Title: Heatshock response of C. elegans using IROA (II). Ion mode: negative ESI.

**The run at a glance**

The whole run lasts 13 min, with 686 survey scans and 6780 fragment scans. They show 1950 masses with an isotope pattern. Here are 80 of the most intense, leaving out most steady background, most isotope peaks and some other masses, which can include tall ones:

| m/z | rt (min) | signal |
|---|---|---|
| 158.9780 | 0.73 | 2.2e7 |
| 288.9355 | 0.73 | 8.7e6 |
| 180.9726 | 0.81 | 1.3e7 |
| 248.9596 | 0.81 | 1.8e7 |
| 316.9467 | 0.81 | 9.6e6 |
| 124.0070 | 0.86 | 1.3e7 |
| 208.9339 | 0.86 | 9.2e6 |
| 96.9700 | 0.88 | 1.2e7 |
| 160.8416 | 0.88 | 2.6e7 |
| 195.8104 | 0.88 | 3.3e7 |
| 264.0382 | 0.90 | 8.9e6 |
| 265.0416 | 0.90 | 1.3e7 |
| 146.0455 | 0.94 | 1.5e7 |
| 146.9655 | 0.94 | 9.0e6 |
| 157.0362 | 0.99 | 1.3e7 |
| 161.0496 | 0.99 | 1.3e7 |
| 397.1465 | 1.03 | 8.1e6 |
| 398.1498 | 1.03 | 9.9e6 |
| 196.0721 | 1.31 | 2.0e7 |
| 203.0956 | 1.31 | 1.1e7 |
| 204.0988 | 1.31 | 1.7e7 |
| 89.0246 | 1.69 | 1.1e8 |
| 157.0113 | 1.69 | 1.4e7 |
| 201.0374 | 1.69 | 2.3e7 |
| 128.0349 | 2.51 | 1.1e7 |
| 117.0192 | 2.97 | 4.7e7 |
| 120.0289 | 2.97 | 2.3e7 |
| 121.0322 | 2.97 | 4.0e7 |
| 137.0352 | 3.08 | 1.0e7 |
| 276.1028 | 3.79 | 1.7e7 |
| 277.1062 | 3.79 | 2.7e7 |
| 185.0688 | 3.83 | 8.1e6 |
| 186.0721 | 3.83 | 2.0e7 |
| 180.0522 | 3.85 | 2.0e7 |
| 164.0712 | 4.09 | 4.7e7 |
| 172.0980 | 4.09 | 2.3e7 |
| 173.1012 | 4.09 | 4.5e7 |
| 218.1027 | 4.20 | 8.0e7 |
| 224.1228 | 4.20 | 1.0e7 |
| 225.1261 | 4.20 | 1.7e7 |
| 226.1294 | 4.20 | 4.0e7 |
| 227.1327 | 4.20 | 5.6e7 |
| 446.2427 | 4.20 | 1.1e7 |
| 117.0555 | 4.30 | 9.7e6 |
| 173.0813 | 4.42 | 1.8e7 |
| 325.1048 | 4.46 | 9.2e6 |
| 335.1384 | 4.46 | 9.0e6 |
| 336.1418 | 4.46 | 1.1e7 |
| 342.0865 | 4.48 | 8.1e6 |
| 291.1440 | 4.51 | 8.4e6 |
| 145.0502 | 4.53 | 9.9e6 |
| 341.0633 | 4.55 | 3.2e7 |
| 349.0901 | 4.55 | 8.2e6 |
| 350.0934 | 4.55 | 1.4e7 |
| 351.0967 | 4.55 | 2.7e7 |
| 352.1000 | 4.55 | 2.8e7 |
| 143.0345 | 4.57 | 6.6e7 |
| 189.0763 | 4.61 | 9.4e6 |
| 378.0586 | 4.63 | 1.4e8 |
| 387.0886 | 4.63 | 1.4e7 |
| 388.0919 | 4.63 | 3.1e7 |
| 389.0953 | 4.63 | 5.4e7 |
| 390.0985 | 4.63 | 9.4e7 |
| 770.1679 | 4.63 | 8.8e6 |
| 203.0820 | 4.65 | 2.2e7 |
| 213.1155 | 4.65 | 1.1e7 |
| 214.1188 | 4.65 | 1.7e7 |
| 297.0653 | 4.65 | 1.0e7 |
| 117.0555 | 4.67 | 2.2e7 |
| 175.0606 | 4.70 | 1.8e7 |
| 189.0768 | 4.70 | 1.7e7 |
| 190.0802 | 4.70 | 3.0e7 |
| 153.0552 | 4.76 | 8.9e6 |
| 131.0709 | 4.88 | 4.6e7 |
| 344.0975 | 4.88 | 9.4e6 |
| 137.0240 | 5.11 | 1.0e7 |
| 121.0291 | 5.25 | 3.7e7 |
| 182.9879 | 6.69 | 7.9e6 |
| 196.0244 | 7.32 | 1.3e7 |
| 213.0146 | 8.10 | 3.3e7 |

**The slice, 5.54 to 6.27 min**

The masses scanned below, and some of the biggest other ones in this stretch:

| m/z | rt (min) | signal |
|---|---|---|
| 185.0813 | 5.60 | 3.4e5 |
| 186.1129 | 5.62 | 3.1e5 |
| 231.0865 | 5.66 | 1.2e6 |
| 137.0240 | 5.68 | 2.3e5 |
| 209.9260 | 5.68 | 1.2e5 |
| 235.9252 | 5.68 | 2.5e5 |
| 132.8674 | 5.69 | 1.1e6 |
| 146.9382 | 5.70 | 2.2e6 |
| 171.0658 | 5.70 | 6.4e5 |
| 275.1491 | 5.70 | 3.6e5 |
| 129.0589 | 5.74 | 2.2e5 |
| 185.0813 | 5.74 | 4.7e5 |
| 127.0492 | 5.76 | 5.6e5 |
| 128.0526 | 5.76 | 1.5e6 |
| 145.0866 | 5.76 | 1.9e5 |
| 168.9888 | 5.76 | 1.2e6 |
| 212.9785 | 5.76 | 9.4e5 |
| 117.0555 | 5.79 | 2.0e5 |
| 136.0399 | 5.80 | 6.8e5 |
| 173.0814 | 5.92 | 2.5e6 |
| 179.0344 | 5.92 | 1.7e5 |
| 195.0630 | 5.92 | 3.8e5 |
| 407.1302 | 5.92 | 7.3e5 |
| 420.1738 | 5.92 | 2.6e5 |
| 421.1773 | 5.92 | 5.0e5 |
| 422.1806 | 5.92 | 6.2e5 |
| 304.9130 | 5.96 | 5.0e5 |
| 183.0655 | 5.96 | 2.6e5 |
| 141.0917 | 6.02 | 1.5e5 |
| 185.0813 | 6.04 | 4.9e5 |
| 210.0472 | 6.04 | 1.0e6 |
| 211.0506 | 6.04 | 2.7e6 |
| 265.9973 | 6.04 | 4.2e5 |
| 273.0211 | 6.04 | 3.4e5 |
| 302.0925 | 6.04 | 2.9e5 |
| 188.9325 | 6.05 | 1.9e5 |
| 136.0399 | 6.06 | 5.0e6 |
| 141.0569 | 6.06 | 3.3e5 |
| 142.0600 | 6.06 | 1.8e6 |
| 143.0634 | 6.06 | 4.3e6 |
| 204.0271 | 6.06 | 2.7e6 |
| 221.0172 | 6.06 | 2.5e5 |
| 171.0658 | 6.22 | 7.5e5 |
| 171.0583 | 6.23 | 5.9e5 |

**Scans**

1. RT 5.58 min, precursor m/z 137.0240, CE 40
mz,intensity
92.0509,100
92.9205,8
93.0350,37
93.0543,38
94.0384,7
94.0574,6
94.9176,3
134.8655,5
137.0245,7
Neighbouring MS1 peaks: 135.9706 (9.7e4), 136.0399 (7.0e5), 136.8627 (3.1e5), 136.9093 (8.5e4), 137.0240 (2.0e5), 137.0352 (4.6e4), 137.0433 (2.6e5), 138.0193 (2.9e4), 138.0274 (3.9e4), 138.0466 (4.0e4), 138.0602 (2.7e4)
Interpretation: Ion C7H5O3-, likely [M-H]- of C7H6O3; structure open. Some main peaks are unassigned, so the spectrum may be mixed. The spectrum may be mixed.

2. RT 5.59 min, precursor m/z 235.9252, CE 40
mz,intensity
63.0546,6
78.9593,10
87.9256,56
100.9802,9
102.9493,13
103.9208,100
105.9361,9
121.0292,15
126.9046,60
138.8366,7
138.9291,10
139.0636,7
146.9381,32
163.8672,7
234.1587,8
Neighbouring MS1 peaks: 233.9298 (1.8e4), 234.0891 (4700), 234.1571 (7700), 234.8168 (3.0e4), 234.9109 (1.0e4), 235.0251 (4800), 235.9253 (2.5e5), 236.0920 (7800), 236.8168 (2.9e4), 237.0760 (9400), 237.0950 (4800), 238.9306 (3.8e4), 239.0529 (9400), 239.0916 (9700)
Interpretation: Likely inorganic or metal-containing ion. Confidence 0.80.

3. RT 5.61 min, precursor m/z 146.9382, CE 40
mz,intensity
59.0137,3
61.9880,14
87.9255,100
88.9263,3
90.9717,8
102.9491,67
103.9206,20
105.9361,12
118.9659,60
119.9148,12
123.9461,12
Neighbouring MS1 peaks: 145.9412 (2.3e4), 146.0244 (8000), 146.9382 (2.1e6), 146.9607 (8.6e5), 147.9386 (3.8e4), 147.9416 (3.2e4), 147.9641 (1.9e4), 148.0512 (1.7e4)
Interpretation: Likely inorganic or metal-containing ion. Confidence 0.80.

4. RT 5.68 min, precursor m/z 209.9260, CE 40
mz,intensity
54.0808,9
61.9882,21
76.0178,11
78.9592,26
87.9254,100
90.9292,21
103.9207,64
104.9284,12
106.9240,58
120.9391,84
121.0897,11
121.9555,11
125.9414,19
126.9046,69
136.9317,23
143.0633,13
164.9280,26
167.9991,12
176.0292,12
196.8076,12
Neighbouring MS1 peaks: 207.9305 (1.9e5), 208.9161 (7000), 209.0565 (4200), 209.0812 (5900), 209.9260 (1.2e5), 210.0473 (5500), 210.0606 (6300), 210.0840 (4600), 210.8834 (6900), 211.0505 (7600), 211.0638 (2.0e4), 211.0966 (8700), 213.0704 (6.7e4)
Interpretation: Likely inorganic or metal-containing ion. Confidence 0.80.

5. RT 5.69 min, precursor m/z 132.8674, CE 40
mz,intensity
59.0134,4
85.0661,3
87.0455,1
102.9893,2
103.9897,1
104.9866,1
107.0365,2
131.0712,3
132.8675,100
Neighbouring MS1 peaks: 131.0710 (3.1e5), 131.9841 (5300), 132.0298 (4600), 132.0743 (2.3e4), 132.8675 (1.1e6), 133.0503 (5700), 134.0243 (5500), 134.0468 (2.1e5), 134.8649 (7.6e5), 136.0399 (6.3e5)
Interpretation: Formula: undetermined. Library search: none.

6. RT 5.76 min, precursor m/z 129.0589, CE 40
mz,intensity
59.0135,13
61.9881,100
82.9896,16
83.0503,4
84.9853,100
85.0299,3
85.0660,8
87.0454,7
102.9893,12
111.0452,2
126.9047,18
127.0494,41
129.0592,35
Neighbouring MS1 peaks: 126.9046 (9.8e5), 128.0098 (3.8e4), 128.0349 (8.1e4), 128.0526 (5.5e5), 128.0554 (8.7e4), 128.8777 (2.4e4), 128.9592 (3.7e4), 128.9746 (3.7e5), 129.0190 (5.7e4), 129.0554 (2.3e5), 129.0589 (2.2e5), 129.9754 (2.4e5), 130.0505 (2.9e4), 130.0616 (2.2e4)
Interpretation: Formula: undetermined. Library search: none. The spectrum may be mixed.

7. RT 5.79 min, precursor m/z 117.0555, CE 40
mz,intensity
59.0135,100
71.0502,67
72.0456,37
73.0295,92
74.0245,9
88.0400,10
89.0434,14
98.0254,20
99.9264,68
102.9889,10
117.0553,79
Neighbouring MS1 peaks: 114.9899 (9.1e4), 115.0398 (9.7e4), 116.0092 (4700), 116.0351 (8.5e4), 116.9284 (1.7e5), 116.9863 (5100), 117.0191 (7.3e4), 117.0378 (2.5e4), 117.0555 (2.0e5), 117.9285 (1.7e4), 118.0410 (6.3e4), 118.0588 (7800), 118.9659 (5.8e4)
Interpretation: Ion formula C5H9O3-; adduct and structure open. Confidence 1.00. Likely class: Fatty Acyls.
Annotated peaks:
59.0135: C2H3O2- (loss of C3H6O)
71.0502: C4H7O- (loss of CH2O2)
73.0295: C3H5O2- (loss of C2H4O)
117.0553: C5H9O3- precursor

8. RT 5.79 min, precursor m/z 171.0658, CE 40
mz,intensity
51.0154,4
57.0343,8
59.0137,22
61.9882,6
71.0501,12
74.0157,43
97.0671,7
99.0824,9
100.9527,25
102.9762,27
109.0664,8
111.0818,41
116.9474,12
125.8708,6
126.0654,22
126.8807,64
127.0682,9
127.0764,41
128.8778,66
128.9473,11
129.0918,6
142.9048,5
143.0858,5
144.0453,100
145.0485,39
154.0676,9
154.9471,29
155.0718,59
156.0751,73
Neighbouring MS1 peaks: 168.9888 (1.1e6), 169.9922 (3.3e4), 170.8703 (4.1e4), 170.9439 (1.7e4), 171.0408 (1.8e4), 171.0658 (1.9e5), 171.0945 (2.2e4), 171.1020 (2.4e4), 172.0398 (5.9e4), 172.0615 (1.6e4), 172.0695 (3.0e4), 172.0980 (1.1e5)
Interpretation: Tentative composition C8H11O4-. This spectrum alone may not be enough to confirm it. Some main peaks are unassigned, so the spectrum may be mixed.

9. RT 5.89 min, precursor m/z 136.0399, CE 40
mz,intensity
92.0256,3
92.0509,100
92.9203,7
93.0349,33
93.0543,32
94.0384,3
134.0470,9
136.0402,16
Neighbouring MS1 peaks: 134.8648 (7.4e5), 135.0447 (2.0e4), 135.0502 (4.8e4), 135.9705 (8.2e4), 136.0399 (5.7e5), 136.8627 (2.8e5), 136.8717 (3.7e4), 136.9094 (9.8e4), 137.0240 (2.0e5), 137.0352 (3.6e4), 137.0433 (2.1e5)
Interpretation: C7H7NO2, seen as [M-H]-. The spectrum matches 2-Aminobenzoic acid, Nc1ccccc1C(=O)O (MSI level 2). Compound class: Benzenoids / Benzene and substituted derivatives.
Annotated peaks:
92.0509: C6H6N- (loss of CO2)
93.0349: C6H5O- (loss of HNCO)
136.0402: C7H6NO2- precursor

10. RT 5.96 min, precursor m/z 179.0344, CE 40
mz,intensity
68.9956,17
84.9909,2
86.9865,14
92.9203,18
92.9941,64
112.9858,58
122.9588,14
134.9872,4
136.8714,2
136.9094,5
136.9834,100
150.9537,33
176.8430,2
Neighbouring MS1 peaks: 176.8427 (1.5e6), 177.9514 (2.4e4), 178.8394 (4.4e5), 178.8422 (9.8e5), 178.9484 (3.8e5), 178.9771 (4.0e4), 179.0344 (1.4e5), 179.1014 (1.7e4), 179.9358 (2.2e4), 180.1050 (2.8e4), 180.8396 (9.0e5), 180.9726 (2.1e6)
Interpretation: Tentative composition C9H7O4-. Some main peaks are unassigned, so the spectrum may be mixed. The spectrum may be mixed.

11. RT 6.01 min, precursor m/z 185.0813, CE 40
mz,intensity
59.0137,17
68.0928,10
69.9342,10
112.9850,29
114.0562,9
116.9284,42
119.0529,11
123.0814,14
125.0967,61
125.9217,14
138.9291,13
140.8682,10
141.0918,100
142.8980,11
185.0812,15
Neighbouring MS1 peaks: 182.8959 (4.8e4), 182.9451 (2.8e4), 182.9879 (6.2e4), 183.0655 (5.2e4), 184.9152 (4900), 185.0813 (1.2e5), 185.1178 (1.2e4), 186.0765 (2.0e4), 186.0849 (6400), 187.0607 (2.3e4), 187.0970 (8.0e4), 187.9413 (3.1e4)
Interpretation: Ion formula C9H13O4-; adduct and structure open. Confidence 0.97.
Annotated peaks:
59.0137: C2H3O2-
123.0814: C8H11O- (loss of CH2O3)
141.0918: C8H13O2- (loss of CO2)
185.0812: C9H13O4- precursor

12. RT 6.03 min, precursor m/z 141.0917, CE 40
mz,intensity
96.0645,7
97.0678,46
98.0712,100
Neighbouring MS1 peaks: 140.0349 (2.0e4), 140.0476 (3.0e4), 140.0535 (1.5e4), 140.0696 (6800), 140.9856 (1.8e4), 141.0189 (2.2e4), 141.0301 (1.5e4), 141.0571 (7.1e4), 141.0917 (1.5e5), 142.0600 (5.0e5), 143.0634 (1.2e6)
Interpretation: Appears at about the same time as scan 11, which has this ion among its fragments, so it may be a piece broken off in the ion source. From this scan alone: Ion C8H13O2-, likely [M-H]- of C8H14O2; structure open. Some main peaks are unassigned, so the spectrum may be mixed.

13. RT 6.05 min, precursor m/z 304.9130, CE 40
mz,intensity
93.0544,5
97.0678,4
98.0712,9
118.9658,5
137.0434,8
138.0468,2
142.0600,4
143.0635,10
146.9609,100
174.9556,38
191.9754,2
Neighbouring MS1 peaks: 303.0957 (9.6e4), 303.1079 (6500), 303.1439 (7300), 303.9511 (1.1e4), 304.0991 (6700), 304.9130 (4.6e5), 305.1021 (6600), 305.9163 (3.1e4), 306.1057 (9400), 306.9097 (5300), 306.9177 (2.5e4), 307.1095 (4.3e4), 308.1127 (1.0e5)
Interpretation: Likely inorganic or metal-containing ion. Confidence 0.80.

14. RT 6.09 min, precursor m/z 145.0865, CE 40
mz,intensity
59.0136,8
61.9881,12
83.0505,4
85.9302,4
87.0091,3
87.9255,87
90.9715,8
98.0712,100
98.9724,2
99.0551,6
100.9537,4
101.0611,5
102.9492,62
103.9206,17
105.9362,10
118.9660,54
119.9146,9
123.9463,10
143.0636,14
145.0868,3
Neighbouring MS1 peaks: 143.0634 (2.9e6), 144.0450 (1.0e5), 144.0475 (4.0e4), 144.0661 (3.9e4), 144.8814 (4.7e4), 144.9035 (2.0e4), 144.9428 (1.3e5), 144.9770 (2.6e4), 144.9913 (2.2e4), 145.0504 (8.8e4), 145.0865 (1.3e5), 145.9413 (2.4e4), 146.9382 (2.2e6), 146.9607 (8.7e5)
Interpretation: Tentative composition C7H13O3-. Some main peaks are unassigned, so the spectrum may be mixed. The spectrum may be mixed.

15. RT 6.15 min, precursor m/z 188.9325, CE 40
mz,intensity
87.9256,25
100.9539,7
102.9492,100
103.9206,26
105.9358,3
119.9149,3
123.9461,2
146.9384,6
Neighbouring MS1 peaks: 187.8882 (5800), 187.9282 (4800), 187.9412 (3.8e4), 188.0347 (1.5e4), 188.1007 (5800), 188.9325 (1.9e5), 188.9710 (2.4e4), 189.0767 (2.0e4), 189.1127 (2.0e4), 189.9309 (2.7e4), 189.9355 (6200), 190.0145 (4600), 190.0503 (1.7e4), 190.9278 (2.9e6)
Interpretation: Likely inorganic or metal-containing ion. Confidence 0.80.

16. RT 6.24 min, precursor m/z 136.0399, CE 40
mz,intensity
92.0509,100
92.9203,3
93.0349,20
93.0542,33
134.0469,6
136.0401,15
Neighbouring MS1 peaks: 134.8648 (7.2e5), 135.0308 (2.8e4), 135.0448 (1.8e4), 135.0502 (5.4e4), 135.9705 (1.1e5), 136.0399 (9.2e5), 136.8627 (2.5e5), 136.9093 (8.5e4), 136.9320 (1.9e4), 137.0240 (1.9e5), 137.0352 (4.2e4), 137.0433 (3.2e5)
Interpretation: Losses from the precursor: HNCO to 93.0349, CO2 to 92.0509. Formula: undetermined. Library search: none.

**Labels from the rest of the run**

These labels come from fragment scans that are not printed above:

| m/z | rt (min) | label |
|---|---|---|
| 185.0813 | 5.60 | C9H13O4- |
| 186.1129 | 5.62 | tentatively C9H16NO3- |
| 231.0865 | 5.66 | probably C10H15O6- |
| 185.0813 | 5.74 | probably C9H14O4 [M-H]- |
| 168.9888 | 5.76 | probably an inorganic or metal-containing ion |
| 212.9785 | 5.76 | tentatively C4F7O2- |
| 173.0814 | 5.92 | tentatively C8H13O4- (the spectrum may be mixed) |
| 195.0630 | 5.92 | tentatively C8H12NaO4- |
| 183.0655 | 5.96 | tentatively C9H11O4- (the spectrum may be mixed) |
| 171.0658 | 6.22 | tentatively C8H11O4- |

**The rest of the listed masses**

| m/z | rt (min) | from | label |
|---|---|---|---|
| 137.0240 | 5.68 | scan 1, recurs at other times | probably C7H6O3 [M-H]- (the spectrum may be mixed) (perhaps background, or a peak's tail) |
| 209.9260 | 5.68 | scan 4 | probably an inorganic or metal-containing ion |
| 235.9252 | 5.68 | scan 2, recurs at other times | probably an inorganic or metal-containing ion (perhaps background, or a peak's tail) |
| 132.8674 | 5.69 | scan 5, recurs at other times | unassigned (perhaps background, or a peak's tail) |
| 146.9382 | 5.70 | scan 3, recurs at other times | probably an inorganic or metal-containing ion (perhaps background, or a peak's tail) |
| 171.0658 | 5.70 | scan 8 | tentatively C8H11O4- (the spectrum may be mixed) |
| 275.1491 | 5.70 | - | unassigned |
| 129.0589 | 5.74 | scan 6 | unassigned |
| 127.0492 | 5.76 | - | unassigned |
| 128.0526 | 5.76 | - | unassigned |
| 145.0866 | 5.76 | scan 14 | tentatively C7H13O3- (the spectrum may be mixed) |
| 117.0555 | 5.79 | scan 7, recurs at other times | C5H9O3- (perhaps background, or a peak's tail) |
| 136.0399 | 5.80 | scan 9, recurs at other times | putatively 2-Aminobenzoic acid, C7H7NO2 [M-H]- (perhaps background, or a peak's tail) |
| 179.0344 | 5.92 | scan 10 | tentatively C9H7O4- (the spectrum may be mixed) |
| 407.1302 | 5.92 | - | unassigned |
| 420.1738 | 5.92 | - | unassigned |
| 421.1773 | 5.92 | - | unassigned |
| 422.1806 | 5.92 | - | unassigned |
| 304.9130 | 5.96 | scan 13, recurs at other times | probably an inorganic or metal-containing ion (perhaps background, or a peak's tail) |
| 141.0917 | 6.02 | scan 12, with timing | C8H13O2-, probably an in-source fragment of the molecule that gives 185.0813 (C9H13O4-) |
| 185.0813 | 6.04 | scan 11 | C9H13O4- |
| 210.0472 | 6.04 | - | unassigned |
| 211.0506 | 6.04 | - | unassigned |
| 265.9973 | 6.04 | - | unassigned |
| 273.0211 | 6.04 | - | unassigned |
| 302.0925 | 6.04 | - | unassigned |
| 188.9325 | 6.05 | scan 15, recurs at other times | probably an inorganic or metal-containing ion (perhaps background, or a peak's tail) |
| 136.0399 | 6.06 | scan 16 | unassigned |
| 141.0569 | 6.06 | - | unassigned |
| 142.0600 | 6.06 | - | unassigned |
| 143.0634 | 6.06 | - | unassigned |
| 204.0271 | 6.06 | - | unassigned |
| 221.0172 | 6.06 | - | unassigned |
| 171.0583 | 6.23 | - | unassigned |